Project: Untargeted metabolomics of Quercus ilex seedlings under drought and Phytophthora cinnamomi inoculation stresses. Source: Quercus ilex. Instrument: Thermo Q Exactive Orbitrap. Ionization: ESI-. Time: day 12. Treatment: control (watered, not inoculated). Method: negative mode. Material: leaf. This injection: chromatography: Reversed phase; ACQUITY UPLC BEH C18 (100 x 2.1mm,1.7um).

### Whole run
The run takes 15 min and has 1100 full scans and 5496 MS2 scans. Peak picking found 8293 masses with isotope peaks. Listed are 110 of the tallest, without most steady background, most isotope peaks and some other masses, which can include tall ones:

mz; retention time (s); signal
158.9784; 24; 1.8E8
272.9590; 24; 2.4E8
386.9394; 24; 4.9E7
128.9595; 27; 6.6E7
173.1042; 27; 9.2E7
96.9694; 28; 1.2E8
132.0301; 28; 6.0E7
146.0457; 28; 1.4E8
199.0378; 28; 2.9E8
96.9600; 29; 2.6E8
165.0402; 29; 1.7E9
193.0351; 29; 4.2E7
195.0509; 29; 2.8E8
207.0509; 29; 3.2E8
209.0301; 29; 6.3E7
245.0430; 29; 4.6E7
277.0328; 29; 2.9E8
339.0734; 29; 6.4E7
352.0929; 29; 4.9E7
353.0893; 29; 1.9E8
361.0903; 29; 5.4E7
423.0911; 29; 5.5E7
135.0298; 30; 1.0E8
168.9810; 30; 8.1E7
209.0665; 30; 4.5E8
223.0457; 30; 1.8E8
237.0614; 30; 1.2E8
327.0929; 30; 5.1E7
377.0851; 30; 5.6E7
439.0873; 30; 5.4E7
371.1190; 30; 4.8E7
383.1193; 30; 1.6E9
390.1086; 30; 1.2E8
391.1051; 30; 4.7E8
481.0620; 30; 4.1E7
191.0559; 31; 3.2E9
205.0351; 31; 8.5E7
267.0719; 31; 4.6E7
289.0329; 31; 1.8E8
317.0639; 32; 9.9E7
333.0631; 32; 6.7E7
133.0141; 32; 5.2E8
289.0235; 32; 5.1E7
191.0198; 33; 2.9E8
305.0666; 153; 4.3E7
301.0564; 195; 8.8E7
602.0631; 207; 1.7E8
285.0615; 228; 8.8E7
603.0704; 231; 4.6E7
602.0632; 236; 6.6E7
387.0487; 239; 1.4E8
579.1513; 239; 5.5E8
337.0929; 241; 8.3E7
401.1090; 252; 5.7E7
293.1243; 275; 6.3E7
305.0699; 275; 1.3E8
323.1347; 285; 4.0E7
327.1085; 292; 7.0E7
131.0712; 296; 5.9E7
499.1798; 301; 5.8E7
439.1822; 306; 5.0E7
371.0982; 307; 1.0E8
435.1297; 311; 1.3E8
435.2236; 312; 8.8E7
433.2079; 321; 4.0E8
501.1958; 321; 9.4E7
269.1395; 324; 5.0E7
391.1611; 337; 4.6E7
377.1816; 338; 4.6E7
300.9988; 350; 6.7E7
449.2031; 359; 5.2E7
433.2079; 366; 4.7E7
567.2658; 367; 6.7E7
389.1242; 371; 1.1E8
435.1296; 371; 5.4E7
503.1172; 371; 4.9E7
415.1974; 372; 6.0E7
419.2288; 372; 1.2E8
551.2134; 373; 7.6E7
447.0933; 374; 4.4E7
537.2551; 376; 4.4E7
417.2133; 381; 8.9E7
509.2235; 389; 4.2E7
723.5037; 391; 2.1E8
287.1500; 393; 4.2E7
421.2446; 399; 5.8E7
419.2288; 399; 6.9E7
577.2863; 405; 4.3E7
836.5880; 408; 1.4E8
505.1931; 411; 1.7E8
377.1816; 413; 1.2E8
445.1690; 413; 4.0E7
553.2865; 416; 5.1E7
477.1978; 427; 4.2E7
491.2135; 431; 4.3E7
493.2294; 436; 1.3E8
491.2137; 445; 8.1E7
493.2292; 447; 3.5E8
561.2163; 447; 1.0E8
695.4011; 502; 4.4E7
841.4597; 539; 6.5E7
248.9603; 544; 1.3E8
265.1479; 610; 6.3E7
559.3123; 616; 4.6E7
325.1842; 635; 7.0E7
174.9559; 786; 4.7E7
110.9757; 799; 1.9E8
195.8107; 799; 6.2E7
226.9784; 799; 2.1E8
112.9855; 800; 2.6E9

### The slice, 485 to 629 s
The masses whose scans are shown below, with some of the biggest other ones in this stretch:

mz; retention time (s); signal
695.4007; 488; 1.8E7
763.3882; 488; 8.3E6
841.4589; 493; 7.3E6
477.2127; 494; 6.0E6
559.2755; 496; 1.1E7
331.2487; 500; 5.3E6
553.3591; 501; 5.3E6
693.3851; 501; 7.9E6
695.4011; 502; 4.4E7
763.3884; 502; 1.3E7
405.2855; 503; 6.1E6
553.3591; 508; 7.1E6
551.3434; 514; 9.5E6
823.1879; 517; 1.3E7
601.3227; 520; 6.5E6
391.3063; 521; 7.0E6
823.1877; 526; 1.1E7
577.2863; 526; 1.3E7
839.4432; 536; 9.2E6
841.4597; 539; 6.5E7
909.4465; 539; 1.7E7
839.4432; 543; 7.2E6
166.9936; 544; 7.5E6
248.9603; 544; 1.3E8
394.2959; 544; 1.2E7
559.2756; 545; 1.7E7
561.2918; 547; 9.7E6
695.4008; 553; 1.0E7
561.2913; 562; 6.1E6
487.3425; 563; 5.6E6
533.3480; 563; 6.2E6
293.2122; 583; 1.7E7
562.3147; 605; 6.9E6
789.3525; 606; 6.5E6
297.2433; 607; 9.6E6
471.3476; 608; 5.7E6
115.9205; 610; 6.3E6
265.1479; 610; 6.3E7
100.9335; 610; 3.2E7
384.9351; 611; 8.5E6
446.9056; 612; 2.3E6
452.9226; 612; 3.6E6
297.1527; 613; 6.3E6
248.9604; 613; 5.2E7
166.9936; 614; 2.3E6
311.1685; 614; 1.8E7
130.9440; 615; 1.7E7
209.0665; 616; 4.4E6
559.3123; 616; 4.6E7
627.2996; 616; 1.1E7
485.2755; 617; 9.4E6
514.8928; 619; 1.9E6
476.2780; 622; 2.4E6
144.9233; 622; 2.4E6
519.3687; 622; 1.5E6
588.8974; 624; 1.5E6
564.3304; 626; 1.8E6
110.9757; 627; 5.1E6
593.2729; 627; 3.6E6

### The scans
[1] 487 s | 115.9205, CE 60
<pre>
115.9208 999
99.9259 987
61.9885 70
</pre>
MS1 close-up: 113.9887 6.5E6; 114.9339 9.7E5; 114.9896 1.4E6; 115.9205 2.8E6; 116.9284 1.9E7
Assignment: Reads as inorganic or metal-containing ion.

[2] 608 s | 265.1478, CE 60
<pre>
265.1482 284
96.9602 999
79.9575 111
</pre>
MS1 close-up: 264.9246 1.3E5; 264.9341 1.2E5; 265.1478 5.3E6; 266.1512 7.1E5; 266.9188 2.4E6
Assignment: [M-H]- of C12H26O4S: Dodecyl sulfate, CCCCCCCCCCCCOS(=O)(=O)O, or an isomer much like it. Class: Organic sulfuric acids and derivatives.
Assigned peaks:
265.1482 C12H25O4S- precursor
96.9602 HO4S- (C12H24 lost)

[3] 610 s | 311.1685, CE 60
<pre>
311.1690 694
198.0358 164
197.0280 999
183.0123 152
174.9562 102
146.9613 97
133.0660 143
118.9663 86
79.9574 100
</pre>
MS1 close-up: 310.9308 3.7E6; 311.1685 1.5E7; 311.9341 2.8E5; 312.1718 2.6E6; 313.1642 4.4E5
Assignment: Ion formula C17H27O3S-; adduct and structure open.
Assigned peaks:
311.1690 C17H27O3S- precursor
198.0358 C9H10O3S-•
197.0280 C9H9O3S- (C8H18 lost)
183.0123 C8H7O3S- (C9H20 lost)
133.0660 C9H9O- (C8H18O2S lost)

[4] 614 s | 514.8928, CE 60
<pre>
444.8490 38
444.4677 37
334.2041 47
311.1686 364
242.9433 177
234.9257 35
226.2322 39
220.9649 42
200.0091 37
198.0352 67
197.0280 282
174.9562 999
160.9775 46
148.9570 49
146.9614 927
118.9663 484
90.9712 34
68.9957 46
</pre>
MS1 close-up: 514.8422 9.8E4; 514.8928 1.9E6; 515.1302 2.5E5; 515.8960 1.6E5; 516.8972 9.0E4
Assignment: Reads as inorganic or metal-containing ion.

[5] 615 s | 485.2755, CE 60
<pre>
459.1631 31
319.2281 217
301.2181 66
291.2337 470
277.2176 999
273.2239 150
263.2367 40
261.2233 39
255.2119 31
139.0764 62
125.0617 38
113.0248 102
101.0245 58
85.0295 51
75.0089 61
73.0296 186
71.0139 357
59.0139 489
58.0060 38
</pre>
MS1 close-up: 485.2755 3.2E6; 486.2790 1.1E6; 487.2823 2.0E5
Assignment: Ion formula C25H41O9-; adduct and structure open.
Assigned peaks:
319.2281 C20H31O3- (C5H10O6 lost)
301.2181 C20H29O2- (C5H12O7 lost)
291.2337 C19H31O2- (C6H10O7 lost)
277.2176 C18H29O2-
139.0764 C8H11O2-
113.0248 C5H5O3-
101.0245 C4H5O3-
85.0295 C4H5O2-
75.0089 C2H3O3-
73.0296 C3H5O2-
71.0139 C3H3O2-
59.0139 C2H3O2-

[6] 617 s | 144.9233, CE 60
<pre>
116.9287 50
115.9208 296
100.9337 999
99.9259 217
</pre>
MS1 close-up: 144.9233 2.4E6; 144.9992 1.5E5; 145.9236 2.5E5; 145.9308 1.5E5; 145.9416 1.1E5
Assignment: Reads as inorganic or metal-containing ion.

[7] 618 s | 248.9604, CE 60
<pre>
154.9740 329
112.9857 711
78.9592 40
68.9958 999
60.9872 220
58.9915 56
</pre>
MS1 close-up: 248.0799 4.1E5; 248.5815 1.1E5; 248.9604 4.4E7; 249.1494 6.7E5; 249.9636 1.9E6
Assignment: Reads as inorganic or metal-containing ion.

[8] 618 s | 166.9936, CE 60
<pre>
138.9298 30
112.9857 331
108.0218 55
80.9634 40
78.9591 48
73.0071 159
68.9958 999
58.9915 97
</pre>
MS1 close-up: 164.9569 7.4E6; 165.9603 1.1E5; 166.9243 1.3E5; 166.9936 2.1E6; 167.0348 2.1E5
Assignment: [M-H]- of C3H2F6O, probably Hexafluoro-2-propanol, OC(C(F)(F)F)C(F)(F)F.
Assigned peaks:
68.9958 CF3- (C2HF3O lost)
Possible structures for C3H2F6O [M-H]- (probability):
Hexafluoro-2-propanol, OC(C(F)(F)F)C(F)(F)F, p=72%
something else, p=28%

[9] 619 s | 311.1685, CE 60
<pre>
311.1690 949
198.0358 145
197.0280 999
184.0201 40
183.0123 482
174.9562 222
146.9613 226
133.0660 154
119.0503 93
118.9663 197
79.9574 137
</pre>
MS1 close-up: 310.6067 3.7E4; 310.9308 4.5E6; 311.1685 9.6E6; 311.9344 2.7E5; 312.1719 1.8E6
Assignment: Ion C17H27O3S-, likely [M-H]- of C17H28O3S; structure open. Class: Benzene and substituted derivatives.
Assigned peaks:
311.1690 C17H27O3S- precursor
198.0358 C9H10O3S-•
197.0280 C9H9O3S- (C8H18 lost)
183.0123 C8H7O3S- (C9H20 lost)
133.0660 C9H9O- (C8H18O2S lost)
119.0503 C8H7O- (C9H20O2S lost)
Possible structures for C17H28O3S [M-H]- (probability):
4-undecan-3-ylbenzenesulfonic acid, CCCCCCCCC(CC)c1ccc(S(=O)(=O)O)cc1, p=11%
CCCCCCCCC(C)(C)c1ccc(S(=O)(=O)O)cc1 (in silico), p=6%
something else, p=83%

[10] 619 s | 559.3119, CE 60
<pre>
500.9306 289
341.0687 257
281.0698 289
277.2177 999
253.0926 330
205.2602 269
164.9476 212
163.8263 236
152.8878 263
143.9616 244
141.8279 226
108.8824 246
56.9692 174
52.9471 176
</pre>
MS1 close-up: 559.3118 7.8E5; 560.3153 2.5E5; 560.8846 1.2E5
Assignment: Tentative composition C28H47O11-. Some main peaks are unassigned, so the spectrum may be mixed.

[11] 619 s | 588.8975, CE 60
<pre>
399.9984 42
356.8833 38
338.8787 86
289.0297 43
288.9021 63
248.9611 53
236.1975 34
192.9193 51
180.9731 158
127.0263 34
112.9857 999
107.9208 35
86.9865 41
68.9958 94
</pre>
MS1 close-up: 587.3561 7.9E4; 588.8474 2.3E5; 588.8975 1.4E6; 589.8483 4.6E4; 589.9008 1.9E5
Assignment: Reads as inorganic or metal-containing ion.

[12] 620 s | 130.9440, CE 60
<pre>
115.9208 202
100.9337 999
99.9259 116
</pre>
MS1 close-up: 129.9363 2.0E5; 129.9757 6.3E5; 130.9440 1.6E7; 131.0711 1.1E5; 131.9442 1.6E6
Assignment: Reads as inorganic or metal-containing ion.

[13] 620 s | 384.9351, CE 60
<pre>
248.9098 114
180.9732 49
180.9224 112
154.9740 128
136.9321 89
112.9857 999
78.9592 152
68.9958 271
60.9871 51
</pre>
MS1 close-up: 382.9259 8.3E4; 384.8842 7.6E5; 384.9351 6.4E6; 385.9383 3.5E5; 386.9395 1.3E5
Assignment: Reads as inorganic or metal-containing ion.

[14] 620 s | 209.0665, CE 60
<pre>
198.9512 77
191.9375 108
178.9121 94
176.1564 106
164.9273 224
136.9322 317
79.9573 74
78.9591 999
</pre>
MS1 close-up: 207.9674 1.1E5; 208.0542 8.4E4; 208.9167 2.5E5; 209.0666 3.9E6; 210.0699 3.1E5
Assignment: Tentative composition C7H13O7-. Some main peaks are unassigned, so the spectrum may be mixed.

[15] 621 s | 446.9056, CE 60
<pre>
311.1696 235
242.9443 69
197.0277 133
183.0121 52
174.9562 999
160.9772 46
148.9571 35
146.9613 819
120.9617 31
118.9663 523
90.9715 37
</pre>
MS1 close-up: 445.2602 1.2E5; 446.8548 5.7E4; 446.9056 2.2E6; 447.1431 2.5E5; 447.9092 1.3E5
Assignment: Reads as inorganic or metal-containing ion.

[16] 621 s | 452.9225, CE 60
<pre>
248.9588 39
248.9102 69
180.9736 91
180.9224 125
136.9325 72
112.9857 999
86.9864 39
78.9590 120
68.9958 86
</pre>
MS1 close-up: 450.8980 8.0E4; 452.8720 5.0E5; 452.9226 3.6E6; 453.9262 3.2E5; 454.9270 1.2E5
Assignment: Reads as inorganic or metal-containing ion.

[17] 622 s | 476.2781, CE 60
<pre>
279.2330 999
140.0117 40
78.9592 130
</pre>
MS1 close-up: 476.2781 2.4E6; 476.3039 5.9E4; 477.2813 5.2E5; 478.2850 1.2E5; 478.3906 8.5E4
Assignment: Ion C23H43NO7P-, likely [M-H]- of C23H44NO7P; structure open. Class: Glycerophospholipids.
Assigned peaks:
279.2330 C18H31O2- (C5H12NO5P lost)
78.9592 O3P-

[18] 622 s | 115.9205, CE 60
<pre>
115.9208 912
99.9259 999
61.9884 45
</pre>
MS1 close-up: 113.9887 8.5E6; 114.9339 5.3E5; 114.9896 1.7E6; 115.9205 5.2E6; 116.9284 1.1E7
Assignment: Reads as inorganic or metal-containing ion.

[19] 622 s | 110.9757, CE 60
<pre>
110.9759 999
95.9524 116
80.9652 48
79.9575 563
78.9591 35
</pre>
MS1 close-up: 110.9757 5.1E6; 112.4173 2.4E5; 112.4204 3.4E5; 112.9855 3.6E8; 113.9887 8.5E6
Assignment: [M-H]- of CH4O4S, probably Methyl bisulfate, COS(=O)(=O)O. Class: Organic sulfuric acids and derivatives.
Assigned peaks:
110.9759 CH3O4S- precursor
80.9652 HO3S- (CH2O lost)
Possible structures for CH4O4S [M-H]- (probability):
Methyl bisulfate, COS(=O)(=O)O, p=81%
something else, p=19%

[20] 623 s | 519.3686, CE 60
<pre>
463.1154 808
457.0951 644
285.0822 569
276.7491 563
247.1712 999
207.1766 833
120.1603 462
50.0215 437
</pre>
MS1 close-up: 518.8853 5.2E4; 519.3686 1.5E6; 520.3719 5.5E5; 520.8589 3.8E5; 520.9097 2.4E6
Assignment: Tentative composition C31H51O6-. Some main peaks are unassigned, so the spectrum may be mixed.

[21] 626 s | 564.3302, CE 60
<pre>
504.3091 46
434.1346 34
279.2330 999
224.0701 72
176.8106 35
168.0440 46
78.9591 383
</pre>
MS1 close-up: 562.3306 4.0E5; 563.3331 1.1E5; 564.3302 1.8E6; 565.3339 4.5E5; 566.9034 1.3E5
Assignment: Level 3: LPC 18:2 | C26H50NO7P | [M+HCOO]-.
Assigned peaks:
504.3091 C25H47NO7P- (C2H4O2 lost)
279.2330 C18H31O2-
224.0701 C7H15NO5P-
168.0440 C4H11NO4P-
78.9591 O3P-

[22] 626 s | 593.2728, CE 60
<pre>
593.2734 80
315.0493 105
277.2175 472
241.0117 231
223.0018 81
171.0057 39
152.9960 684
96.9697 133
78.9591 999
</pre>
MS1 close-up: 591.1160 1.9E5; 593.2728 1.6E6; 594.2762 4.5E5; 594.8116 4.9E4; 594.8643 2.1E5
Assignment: Fragments are those of a lysophosphatidylinositol. Mass fits LPI 18:3, C27H47O12P, as [M-H]-.
Assigned peaks:
593.2734 C27H46O12P- precursor
315.0493 C9H16O10P-
277.2175 C18H29O2-
241.0117 C6H10O8P-
223.0018 C6H8O7P-
152.9960 C3H6O5P-
96.9697 H2O4P-
78.9591 O3P-

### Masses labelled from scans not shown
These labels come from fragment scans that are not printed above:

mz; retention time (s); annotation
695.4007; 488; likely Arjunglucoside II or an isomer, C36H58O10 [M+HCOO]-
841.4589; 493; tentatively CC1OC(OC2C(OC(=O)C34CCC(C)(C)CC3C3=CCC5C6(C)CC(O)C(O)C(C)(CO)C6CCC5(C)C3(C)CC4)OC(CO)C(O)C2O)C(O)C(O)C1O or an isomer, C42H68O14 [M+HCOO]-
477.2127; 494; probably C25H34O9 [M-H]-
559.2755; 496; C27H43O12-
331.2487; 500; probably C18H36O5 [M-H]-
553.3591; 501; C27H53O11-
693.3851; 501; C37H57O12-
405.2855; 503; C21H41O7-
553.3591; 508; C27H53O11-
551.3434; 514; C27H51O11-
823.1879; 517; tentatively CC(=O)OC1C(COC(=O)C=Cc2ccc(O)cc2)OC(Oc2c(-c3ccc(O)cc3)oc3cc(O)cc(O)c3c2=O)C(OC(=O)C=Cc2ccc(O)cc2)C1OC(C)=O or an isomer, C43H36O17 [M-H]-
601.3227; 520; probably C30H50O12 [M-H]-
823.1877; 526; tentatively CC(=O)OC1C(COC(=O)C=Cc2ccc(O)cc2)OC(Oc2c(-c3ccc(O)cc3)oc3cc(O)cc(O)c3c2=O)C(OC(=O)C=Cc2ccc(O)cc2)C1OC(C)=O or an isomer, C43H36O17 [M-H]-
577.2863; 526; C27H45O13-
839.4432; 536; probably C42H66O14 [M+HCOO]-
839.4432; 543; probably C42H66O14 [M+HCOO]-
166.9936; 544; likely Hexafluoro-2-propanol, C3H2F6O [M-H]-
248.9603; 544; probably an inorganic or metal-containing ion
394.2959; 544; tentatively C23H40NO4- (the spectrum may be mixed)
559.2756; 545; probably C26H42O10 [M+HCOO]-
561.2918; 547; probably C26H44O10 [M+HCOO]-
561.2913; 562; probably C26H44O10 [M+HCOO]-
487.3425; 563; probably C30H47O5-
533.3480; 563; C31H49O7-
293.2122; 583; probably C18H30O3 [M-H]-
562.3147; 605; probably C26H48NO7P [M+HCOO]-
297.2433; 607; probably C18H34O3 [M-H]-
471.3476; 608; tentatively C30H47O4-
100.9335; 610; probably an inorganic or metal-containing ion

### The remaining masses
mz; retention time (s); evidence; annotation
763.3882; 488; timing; probably [M+HCOO+HCOONa]- of the molecule that gives 695.4007 (likely Arjunglucoside II or an isomer)
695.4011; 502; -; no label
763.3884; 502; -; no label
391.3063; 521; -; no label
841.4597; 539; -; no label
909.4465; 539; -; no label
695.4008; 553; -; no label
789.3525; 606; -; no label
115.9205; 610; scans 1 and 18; probably an inorganic or metal-containing ion
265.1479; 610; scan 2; Dodecyl sulfate or an isomer, C12H26O4S [M-H]-, usually a lab contaminant
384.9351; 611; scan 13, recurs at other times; probably an inorganic or metal-containing ion (perhaps background, or a peak's tail)
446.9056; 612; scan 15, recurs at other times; probably an inorganic or metal-containing ion (perhaps background, or a peak's tail)
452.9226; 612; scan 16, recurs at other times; probably an inorganic or metal-containing ion (perhaps background, or a peak's tail)
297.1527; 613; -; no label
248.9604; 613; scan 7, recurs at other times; probably an inorganic or metal-containing ion (perhaps background, or a peak's tail)
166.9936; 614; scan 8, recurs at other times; likely Hexafluoro-2-propanol, C3H2F6O [M-H]- (perhaps background, or a peak's tail)
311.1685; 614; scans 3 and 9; probably C17H28O3S [M-H]-
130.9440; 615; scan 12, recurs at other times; probably an inorganic or metal-containing ion (perhaps background, or a peak's tail)
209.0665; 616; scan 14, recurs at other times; tentatively C7H13O7- (the spectrum may be mixed) (perhaps background, or a peak's tail)
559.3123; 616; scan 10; tentatively C28H47O11- (the spectrum may be mixed)
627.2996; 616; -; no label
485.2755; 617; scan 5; C25H41O9-
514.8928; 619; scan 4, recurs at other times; probably an inorganic or metal-containing ion (perhaps background, or a peak's tail)
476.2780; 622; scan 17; probably C23H44NO7P [M-H]-
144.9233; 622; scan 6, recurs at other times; probably an inorganic or metal-containing ion (perhaps background, or a peak's tail)
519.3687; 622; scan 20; tentatively C31H51O6- (the spectrum may be mixed)
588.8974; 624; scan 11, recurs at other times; probably an inorganic or metal-containing ion (perhaps background, or a peak's tail)
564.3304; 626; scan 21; LPC 18:2, C26H50NO7P [M+HCOO]-
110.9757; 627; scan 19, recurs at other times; likely Methyl bisulfate, CH4O4S [M-H]- (perhaps background, or a peak's tail)
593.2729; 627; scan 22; LPI 18:3, C27H47O12P [M-H]-

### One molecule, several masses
- At 488 s, 2 masses probably come from one molecule, likely Arjunglucoside II or an isomer (C36H58O10): 695.4007 [M+HCOO]- and 763.3882 [M+HCOO+HCOONa]-.